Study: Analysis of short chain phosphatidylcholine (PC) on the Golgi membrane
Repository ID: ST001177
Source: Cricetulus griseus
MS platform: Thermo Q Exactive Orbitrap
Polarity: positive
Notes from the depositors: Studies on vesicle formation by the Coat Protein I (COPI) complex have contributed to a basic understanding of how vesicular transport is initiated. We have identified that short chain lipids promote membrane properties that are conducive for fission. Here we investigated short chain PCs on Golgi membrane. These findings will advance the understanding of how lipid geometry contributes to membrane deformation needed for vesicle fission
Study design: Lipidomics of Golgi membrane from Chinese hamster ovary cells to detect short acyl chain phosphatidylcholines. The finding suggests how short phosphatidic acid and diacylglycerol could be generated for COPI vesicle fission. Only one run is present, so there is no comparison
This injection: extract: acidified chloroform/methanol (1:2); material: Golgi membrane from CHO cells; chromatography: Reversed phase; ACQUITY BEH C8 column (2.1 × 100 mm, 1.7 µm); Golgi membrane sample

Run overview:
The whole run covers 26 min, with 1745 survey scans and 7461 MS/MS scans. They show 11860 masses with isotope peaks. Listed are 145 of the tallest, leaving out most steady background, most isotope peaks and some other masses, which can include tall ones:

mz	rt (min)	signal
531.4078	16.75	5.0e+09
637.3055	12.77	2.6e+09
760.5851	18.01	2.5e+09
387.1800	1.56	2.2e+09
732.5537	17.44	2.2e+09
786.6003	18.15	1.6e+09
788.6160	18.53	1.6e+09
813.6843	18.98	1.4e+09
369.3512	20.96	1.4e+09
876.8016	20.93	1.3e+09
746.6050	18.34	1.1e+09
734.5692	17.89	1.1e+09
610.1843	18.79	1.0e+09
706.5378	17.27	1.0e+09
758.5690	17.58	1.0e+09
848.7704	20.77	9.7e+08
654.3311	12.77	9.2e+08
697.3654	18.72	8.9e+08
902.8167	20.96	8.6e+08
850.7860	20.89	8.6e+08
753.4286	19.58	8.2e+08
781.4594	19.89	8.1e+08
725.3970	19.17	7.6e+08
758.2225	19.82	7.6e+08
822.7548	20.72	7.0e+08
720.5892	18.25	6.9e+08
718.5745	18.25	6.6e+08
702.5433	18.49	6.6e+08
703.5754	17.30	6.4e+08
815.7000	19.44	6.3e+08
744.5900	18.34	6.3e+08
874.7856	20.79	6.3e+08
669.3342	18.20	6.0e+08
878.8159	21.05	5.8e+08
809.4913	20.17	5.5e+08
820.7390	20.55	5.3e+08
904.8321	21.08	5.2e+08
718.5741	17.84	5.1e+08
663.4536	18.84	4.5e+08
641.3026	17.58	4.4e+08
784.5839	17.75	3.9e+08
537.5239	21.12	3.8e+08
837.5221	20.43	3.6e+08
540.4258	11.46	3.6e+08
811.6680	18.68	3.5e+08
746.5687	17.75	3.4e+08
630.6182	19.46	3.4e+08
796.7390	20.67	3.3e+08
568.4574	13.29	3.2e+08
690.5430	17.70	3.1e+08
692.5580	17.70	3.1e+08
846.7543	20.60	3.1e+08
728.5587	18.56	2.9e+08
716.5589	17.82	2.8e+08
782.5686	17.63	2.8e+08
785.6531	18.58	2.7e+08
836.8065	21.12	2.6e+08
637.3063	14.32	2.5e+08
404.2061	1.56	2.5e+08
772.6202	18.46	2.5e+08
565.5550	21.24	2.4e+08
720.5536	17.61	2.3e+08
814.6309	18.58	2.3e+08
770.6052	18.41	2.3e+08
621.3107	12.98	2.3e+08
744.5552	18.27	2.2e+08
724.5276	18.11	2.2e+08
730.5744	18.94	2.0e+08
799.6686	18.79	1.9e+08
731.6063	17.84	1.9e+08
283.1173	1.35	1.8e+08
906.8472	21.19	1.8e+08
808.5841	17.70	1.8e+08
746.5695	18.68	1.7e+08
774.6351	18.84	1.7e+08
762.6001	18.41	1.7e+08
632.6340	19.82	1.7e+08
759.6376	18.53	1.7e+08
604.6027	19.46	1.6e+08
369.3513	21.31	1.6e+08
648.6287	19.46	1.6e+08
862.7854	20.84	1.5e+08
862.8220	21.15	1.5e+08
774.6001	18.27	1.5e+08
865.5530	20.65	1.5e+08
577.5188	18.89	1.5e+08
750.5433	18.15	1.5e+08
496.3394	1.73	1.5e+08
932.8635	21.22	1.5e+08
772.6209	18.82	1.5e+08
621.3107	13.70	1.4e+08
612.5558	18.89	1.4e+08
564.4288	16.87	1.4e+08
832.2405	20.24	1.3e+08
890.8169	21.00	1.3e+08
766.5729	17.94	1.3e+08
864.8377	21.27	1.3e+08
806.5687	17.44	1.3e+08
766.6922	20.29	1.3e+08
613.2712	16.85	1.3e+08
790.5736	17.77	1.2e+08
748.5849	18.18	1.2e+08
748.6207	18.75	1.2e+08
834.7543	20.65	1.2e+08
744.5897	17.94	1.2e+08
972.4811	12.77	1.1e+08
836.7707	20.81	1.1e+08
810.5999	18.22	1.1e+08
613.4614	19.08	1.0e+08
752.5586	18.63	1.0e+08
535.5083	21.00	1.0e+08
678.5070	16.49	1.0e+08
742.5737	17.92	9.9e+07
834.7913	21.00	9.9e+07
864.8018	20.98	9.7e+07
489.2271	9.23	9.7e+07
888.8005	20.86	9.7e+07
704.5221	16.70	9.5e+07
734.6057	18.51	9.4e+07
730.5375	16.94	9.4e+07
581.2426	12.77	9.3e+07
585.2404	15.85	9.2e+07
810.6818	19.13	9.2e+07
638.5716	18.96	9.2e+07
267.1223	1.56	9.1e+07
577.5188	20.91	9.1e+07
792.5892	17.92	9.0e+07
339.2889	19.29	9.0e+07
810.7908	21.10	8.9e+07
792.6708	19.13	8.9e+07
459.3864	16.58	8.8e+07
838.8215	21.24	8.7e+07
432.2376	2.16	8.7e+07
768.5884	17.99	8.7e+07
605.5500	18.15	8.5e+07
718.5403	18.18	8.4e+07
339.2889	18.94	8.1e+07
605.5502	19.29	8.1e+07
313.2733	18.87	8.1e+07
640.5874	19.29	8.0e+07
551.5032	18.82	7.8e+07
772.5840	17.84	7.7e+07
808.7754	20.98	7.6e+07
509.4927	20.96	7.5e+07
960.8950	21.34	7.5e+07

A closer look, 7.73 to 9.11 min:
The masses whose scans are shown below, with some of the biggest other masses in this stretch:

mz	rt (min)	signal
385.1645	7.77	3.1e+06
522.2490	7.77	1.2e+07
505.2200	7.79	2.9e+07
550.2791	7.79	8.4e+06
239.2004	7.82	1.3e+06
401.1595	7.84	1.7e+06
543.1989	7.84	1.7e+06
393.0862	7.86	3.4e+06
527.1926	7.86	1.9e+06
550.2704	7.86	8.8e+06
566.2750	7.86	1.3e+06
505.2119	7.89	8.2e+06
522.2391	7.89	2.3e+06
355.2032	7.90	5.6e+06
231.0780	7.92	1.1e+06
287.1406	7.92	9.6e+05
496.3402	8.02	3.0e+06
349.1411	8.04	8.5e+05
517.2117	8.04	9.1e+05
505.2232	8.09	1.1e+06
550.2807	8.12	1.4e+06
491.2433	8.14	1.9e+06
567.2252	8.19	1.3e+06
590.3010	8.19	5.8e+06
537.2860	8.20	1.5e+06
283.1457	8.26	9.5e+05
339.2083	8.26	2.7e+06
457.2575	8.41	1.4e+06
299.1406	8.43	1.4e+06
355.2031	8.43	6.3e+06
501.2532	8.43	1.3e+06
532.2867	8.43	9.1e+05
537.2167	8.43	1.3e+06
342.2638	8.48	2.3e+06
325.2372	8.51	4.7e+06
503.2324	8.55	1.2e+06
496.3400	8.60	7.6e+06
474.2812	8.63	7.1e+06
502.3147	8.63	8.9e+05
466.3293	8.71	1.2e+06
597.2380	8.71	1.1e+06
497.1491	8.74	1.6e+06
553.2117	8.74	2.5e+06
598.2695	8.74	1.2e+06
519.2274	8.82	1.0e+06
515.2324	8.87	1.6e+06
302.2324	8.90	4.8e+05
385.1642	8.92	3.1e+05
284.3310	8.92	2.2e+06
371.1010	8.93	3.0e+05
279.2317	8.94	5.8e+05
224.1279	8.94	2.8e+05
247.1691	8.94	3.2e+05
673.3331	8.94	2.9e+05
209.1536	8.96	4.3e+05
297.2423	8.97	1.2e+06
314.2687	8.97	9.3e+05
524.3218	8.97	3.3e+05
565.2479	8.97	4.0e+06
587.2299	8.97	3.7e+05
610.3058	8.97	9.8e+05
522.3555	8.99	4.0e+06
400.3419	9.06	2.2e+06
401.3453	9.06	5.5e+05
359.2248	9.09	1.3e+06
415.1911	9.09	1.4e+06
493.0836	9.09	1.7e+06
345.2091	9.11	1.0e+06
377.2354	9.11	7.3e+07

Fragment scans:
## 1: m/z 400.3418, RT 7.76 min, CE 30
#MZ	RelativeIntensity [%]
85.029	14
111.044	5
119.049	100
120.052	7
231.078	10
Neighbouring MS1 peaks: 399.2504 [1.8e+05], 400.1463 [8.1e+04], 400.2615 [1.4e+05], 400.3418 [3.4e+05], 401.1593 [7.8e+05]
Composition C23H46NO4+; not identified further.
Fragment ions:
119.049 = C8H7O+
111.044 = C6H7O2+
85.029 = C4H5O2+

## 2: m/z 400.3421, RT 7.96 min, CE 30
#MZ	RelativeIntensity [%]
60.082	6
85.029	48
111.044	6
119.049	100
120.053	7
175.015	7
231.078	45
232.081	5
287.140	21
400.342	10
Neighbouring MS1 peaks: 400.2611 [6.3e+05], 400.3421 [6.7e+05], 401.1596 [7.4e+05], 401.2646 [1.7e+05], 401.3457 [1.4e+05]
Level 3: CAR 16:0 | C23H45NO4 | [M+H]+.
Fragment ions:
400.342 = C23H46NO4+ precursor
119.049 = C8H7O+
111.044 = C6H7O2+
85.029 = C4H5O2+
60.082 = C3H10N+

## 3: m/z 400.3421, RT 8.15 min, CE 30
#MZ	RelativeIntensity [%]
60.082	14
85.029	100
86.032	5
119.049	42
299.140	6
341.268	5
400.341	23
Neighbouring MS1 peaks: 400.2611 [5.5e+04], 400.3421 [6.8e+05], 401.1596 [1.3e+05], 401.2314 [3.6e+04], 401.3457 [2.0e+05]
acylcarnitine; CAR 16:0; C23H45NO4; [M+H]+.
Fragment ions:
400.341 = C23H46NO4+ precursor
119.049 = C8H7O+
85.029 = C4H5O2+
60.082 = C3H10N+

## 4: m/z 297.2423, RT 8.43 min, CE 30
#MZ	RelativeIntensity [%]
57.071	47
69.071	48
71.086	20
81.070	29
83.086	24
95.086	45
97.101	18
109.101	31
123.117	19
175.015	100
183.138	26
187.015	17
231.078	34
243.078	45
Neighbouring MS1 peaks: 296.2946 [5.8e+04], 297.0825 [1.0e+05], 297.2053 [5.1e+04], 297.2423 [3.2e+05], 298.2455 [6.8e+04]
Composition C18H33O3+; not identified further.
Fragment ions:
183.138 = C11H19O2+ (loss of C7H14O)
109.101 = C8H13+ (loss of C10H20O3)
97.101 = C7H13+
95.086 = C7H11+
83.086 = C6H11+
81.070 = C6H9+
71.086 = C5H11+
69.071 = C5H9+
57.071 = C4H9+

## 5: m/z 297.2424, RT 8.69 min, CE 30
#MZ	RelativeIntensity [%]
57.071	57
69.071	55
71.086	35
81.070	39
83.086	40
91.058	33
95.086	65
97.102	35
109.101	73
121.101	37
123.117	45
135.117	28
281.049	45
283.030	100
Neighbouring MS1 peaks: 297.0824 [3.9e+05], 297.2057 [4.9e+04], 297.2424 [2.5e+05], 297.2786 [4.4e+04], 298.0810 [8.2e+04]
Composition C18H33O3+; not identified further. The spectrum may be mixed.
Fragment ions:
135.117 = C10H15+ (loss of C8H18O3)
121.101 = C9H13+ (loss of C9H20O3)
109.101 = C8H13+ (loss of C10H20O3)
97.102 = C7H13+
95.086 = C7H11+
83.086 = C6H11+
81.070 = C6H9+
71.086 = C5H11+
69.071 = C5H9+
57.071 = C4H9+

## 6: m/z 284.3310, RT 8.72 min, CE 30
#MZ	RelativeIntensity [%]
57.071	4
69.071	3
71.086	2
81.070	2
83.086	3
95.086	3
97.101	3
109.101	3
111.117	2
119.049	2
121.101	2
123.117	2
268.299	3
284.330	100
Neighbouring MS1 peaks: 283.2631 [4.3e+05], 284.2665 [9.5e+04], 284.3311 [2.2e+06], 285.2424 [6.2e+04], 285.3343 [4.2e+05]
Tentative composition C19H42N+.

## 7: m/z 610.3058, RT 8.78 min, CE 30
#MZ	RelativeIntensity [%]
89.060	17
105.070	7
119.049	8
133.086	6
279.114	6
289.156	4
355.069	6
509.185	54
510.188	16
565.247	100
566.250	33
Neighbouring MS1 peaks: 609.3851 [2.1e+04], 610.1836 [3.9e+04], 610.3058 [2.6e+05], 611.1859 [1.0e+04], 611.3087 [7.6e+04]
Low-mass fragments fit 105.070 C8H9+, 89.060 C4H9O2+. Possible markers: 89.060 (polyethylene glycol unit).

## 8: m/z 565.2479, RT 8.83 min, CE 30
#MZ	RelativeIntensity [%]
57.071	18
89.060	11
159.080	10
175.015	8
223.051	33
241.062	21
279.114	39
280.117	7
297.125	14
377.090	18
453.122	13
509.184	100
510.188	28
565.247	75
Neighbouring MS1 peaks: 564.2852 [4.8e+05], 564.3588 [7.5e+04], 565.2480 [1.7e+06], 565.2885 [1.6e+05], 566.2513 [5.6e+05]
Low-mass fragments fit 89.060 C4H9O2+.

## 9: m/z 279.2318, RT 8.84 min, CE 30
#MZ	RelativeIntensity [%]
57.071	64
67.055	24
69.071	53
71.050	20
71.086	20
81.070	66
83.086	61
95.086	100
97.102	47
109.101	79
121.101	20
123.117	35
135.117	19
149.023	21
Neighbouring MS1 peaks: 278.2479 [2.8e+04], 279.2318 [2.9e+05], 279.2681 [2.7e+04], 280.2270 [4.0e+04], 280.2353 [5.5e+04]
Composition C18H31O2+; not identified further.
Fragment ions:
135.117 = C10H15+ (loss of C8H16O2)
121.101 = C9H13+ (loss of C9H18O2)
109.101 = C8H13+ (loss of C10H18O2)
97.102 = C7H13+ (loss of C11H18O2)
95.086 = C7H11+ (loss of C11H20O2)
83.086 = C6H11+ (loss of C12H20O2)
81.070 = C6H9+ (loss of C12H22O2)
71.086 = C5H11+
71.050 = C4H7O+
69.071 = C5H9+
67.055 = C5H7+
57.071 = C4H9+

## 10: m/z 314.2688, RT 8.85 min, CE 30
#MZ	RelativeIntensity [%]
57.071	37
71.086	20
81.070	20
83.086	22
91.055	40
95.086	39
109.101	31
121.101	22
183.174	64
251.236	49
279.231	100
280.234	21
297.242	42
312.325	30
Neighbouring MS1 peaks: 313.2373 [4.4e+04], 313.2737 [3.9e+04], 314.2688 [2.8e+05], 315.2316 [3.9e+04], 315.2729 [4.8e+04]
Likely formula C18H32O3 ([M+NH4]+, ion C18H36NO3+).
Fragment ions:
251.236 = C17H31O+ (loss of CH5NO2)
183.174 = C12H23O+ (loss of C6H13NO2)
121.101 = C9H13+
109.101 = C8H13+
95.086 = C7H11+
91.055 = C7H7+
83.086 = C6H11+
81.070 = C6H9+
71.086 = C5H11+
57.071 = C4H9+

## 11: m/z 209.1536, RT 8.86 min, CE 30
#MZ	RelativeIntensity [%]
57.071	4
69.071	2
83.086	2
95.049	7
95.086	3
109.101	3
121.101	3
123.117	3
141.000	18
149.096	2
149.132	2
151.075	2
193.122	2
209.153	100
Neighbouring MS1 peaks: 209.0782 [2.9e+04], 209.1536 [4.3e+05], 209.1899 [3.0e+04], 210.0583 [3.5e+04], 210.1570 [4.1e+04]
Likely formula C13H20O2 ([M+H]+, ion C13H21O2+).
Fragment ions:
209.153 = C13H21O2+ precursor
193.122 = C12H17O2+ (loss of CH4)
151.075 = C9H11O2+ (loss of C4H10)
149.132 = C11H17+ (loss of C2H4O2)
149.096 = C10H13O+ (loss of C3H8O)
121.101 = C9H13+ (loss of C4H8O2)
109.101 = C8H13+ (loss of C5H8O2)
95.086 = C7H11+ (loss of C6H10O2)
95.049 = C6H7O+ (loss of C7H14O)
83.086 = C6H11+ (loss of C7H10O2)
69.071 = C5H9+ (loss of C8H12O2)
57.071 = C4H9+ (loss of C9H12O2)

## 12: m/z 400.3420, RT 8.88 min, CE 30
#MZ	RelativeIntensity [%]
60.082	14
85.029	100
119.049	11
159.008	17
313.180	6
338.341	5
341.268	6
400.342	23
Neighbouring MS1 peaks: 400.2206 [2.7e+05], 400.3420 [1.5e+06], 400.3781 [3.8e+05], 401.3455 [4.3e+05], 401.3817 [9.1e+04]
acylcarnitine; CAR 16:0; C23H45NO4; [M+H]+.
Fragment ions:
400.342 = C23H46NO4+ precursor
341.268 = C20H37O4+ (loss of C3H9N)
338.341 = C22H44NO+ (loss of CH2O3)
119.049 = C8H7O+
85.029 = C4H5O2+
60.082 = C3H10N+

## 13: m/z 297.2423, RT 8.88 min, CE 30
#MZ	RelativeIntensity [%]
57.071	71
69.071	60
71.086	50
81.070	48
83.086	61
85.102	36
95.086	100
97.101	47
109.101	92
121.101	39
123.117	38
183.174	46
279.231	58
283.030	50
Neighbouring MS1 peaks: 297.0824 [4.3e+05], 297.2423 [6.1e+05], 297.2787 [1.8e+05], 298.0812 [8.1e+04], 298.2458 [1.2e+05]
Appears at about the same time as scan 10, and the two masses fit one molecule, C18H32O3, as [M+NH4]+ there and [M+H]+ here. The ion is then C18H33O3+.
Fragment ions:
183.174 = C12H23O+ (loss of C6H10O2)
121.101 = C9H13+ (loss of C9H20O3)
109.101 = C8H13+ (loss of C10H20O3)
97.101 = C7H13+
95.086 = C7H11+
85.102 = C6H13+
83.086 = C6H11+
81.070 = C6H9+
71.086 = C5H11+
69.071 = C5H9+
57.071 = C4H9+

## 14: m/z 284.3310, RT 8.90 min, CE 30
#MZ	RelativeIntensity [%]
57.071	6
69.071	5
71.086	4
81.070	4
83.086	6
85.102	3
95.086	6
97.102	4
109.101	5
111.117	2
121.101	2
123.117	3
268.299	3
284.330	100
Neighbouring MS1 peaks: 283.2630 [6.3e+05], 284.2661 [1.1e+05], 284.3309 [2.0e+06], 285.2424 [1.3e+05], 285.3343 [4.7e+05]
Tentative composition C19H42N+.

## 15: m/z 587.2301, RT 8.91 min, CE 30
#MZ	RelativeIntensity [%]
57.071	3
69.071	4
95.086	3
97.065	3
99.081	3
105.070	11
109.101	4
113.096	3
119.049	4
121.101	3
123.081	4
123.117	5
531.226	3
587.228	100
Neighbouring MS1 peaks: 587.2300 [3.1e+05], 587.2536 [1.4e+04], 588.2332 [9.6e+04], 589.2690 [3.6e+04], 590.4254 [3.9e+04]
Low-mass fragments fit 123.081 C8H11O+, 121.101 C9H13+, 113.096 C7H13O+, 109.101 C8H13+, 105.070 C8H9+, 99.081 C6H11O+, 97.065 C6H9O+, 95.086 C7H11+, 69.071 C5H9+.

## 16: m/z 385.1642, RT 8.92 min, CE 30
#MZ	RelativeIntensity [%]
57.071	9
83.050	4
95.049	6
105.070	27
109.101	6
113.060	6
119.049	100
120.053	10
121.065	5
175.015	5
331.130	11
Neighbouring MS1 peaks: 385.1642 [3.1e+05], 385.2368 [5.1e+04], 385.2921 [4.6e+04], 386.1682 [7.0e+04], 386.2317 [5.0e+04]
Likely formula C22H24O6 ([M+H]+, ion C22H25O6+).
Fragment ions:
121.065 = C8H9O+
119.049 = C8H7O+
113.060 = C6H9O2+
109.101 = C8H13+
105.070 = C8H9+
95.049 = C6H7O+
83.050 = C5H7O+
57.071 = C4H9+

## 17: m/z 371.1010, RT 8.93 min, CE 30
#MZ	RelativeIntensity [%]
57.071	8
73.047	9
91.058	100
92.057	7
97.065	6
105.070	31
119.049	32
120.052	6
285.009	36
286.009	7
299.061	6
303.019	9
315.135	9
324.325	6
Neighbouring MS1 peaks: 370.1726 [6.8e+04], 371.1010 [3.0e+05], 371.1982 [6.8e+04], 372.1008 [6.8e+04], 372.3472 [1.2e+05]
Low-mass fragments fit 105.070 C8H9+, 97.065 C6H9O+.

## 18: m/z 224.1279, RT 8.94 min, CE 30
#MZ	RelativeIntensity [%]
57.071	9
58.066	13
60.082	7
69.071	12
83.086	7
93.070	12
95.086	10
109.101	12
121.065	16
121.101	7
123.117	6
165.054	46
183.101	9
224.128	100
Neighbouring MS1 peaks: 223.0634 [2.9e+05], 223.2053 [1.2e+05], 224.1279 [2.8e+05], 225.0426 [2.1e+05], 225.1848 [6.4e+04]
Composition C12H18NO3+; not identified further.
Fragment ions:
224.128 = C12H18NO3+ precursor
183.101 = C10H15O3+ (loss of C2H3N)
165.054 = C9H9O3+ (loss of C3H9N)
121.101 = C9H13+ (loss of C3H5NO3)
121.065 = C8H9O+ (loss of C4H9NO2)
109.101 = C8H13+ (loss of C4H5NO3)
95.086 = C7H11+ (loss of C5H7NO3)
93.070 = C7H9+ (loss of C5H9NO3)
83.086 = C6H11+ (loss of C6H7NO3)
69.071 = C5H9+ (loss of C7H9NO3)
60.082 = C3H10N+ (loss of C9H8O3)
58.066 = C3H8N+ (loss of C9H10O3)
57.071 = C4H9+ (loss of C8H9NO3)

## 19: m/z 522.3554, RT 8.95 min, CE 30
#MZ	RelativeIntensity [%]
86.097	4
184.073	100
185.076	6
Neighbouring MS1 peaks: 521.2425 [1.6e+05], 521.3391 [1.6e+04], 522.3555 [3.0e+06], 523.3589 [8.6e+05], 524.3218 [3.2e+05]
lysophosphatidylcholine; LPC 18:1; C26H52NO7P; [M+H]+.
Fragment ions:
184.073 = C5H15NO4P+
86.097 = C5H12N+

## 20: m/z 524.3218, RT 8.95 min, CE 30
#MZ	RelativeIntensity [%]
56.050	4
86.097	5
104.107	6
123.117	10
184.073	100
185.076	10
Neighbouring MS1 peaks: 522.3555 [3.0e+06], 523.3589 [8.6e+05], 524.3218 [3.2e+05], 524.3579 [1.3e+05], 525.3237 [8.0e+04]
Low-mass fragments fit 104.107 C5H14NO+.

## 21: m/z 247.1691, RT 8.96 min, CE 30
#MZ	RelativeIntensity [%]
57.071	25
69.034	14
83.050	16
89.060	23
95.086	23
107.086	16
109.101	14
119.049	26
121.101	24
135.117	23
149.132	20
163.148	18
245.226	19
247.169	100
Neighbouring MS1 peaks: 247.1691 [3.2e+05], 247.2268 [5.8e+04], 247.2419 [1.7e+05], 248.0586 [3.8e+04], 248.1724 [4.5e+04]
Composition C16H23O2+; not identified further.
Fragment ions:
247.169 = C16H23O2+ precursor
163.148 = C12H19+ (loss of C4H4O2)
149.132 = C11H17+ (loss of C5H6O2)
135.117 = C10H15+ (loss of C6H8O2)
121.101 = C9H13+ (loss of C7H10O2)
119.049 = C8H7O+ (loss of C8H16O)
109.101 = C8H13+ (loss of C8H10O2)
107.086 = C8H11+ (loss of C8H12O2)
95.086 = C7H11+ (loss of C9H12O2)
83.050 = C5H7O+ (loss of C11H16O)
69.034 = C4H5O+ (loss of C12H18O)
57.071 = C4H9+ (loss of C12H14O2)

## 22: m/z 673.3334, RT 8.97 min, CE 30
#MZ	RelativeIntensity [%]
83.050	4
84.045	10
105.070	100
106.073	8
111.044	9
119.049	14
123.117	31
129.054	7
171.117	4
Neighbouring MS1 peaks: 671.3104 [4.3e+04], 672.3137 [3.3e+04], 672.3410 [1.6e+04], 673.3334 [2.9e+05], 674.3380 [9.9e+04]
Candidate ion formulas, none certain: C35H49N2O11+ 0.34. Low-mass fragments fit 111.044 C6H7O2+, 105.070 C8H9+, 84.045 C4H6NO+.

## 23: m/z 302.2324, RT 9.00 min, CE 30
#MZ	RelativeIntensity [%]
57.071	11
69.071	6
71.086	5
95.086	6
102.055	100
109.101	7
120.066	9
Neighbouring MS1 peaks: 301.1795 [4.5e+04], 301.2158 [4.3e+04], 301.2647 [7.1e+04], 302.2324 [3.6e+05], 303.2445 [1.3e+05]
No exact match. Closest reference: GABA-C12:0, CCCCCCCCCCCC(=O)NCCCC(=O)O ([M+H]+ 286.2377), shifted by +15.9949 (+O). That gives C16H31NO4 ([M+H]+). Likely change: an extra oxygen (hydroxylated or oxidized form). The formula is firmer than the structure.
Fragment ions:
120.066 = C4H10NO3+ (loss of C12H22O)
109.101 = C8H13+ (loss of C8H19NO4)
102.055 = C4H8NO2+
95.086 = C7H11+
71.086 = C5H11+
69.071 = C5H9+
57.071 = C4H9+

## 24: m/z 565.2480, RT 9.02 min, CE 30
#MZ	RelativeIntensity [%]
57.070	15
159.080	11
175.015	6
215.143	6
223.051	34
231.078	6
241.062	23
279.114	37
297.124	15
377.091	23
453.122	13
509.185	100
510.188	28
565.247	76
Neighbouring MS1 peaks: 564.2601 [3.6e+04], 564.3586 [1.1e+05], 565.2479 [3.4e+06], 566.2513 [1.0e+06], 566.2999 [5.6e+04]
Low-mass fragments fit 57.070 C4H9+.

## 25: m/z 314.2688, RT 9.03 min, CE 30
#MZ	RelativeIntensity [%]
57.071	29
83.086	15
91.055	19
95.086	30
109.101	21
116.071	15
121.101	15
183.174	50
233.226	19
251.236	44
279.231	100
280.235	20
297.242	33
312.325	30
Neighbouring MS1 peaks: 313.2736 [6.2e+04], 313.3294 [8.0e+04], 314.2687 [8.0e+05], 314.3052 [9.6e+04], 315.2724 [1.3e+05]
Likely formula C18H32O3 ([M+NH4]+, ion C18H36NO3+).
Fragment ions:
297.242 = C18H33O3+ (loss of NH3)
279.231 = C18H31O2+ (loss of H2O + NH3)
251.236 = C17H31O+ (loss of CH5NO2)
233.226 = C17H29+
183.174 = C12H23O+ (loss of C6H13NO2)
121.101 = C9H13+
109.101 = C8H13+
95.086 = C7H11+
91.055 = C7H7+
83.086 = C6H11+
57.071 = C4H9+

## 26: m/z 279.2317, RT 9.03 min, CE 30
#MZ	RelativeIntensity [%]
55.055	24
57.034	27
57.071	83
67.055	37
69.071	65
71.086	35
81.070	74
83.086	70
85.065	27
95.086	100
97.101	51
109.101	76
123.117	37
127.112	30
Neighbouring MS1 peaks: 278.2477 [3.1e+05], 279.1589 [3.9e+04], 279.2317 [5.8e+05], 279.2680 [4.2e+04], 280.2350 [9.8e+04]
Composition C18H31O2+; not identified further.
Fragment ions:
127.112 = C8H15O+ (loss of C10H16O)
109.101 = C8H13+ (loss of C10H18O2)
97.101 = C7H13+ (loss of C11H18O2)
95.086 = C7H11+ (loss of C11H20O2)
85.065 = C5H9O+ (loss of C13H22O)
83.086 = C6H11+ (loss of C12H20O2)
81.070 = C6H9+ (loss of C12H22O2)
71.086 = C5H11+
69.071 = C5H9+
67.055 = C5H7+
57.071 = C4H9+
57.034 = C3H5O+
55.055 = C4H7+

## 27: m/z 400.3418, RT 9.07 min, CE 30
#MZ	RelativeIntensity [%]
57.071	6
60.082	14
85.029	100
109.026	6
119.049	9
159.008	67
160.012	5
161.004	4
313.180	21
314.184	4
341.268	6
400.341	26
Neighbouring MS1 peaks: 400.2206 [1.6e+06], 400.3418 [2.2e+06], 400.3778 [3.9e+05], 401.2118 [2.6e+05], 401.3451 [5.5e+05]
Lipid: CAR 16:0 (C23H45NO4, [M+H]+).
Fragment ions:
400.341 = C23H46NO4+ precursor
119.049 = C8H7O+
85.029 = C4H5O2+
60.082 = C3H10N+
57.071 = C4H9+

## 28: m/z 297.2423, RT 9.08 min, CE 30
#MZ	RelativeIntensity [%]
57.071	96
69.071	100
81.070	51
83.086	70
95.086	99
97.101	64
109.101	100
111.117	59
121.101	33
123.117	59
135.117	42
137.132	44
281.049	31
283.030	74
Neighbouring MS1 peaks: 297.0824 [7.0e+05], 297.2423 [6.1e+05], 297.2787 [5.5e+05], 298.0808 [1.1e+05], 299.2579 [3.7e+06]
This mass peaks at the same time as that of scan 10, and the two masses fit one molecule, C18H32O3, as [M+NH4]+ there and [M+H]+ here. So this ion is probably C18H33O3+.
Fragment ions:
137.132 = C10H17+ (loss of C8H16O3)
135.117 = C10H15+ (loss of C8H18O3)
121.101 = C9H13+ (loss of C9H20O3)
111.117 = C8H15+ (loss of C10H18O3)
109.101 = C8H13+ (loss of C10H20O3)
97.101 = C7H13+
95.086 = C7H11+
83.086 = C6H11+
81.070 = C6H9+
69.071 = C5H9+
57.071 = C4H9+

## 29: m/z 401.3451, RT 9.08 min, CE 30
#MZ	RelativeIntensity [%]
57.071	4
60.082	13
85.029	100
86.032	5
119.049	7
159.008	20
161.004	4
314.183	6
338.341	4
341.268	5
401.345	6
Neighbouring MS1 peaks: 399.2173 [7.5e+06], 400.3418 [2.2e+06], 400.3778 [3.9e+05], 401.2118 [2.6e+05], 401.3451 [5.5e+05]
Composition C23H46NO4+; not identified further. Class: Fatty Acyls. What was isolated is the M+1 isotope of that ion. The spectrum may be mixed.

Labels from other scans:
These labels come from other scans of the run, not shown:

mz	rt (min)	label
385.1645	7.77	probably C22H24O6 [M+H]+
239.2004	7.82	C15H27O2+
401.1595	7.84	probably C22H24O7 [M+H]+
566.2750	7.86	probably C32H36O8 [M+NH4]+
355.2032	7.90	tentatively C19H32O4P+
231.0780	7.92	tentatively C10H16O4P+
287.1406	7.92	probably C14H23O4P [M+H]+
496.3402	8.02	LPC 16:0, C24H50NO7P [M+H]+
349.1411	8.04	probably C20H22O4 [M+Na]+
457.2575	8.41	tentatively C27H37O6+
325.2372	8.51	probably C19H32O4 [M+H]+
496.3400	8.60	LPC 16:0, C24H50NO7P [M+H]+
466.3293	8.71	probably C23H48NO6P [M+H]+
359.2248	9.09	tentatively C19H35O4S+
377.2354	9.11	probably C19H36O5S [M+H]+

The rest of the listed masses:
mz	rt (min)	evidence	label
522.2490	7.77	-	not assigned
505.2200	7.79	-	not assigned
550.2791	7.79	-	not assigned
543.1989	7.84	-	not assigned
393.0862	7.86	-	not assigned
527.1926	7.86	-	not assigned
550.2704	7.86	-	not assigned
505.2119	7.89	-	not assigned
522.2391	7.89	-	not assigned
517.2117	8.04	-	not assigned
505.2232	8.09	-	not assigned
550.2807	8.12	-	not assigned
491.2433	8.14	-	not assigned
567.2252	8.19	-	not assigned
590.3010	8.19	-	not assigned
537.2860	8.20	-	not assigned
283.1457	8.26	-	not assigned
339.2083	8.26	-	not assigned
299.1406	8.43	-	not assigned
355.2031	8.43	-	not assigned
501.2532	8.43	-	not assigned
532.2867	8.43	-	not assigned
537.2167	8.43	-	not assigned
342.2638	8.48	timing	probably [M+NH4]+ of the molecule that gives 325.2372 (C19H32O4)
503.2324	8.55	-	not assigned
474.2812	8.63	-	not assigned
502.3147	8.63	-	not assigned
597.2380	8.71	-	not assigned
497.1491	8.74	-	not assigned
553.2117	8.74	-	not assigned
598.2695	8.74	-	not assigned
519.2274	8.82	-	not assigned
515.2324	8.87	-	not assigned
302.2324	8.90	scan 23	probably C16H31NO4 [M+H]+
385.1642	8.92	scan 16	probably C22H24O6 [M+H]+
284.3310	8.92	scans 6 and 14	tentatively C19H42N+
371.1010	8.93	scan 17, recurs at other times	not assigned (perhaps background, or a peak's tail)
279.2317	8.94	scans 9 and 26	C18H31O2+
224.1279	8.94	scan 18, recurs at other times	C12H18NO3+ (perhaps background, or a peak's tail)
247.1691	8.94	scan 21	C16H23O2+
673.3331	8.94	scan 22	not assigned
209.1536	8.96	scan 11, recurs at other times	probably C13H20O2 [M+H]+ (perhaps background, or a peak's tail)
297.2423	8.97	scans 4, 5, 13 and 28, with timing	probably [M+H]+ of the molecule that gives 314.2687 (C18H32O3)
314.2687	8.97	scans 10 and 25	probably C18H32O3 [M+NH4]+
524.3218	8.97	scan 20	not assigned
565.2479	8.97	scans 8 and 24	not assigned
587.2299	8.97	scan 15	not assigned
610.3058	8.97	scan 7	not assigned
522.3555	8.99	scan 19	LPC 18:1, C26H52NO7P [M+H]+
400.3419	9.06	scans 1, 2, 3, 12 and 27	CAR 16:0, C23H45NO4 [M+H]+
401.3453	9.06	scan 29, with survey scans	probably an isotope peak of 400.3419
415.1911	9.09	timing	probably [M+K]+ of the molecule that gives 377.2354 (C19H36O5S)
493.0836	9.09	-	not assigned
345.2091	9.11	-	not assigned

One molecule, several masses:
- At 8.51 min, 2 masses probably come from one molecule, C19H32O4: 325.2372 [M+H]+ and 342.2638 [M+NH4]+.
- At 8.97 min, 2 masses probably come from one molecule, C18H32O3: 314.2687 [M+NH4]+ and 297.2423 [M+H]+.
- At 9.11 min, 2 masses probably come from one molecule, C19H36O5S: 377.2354 [M+H]+ and 415.1911 [M+K]+.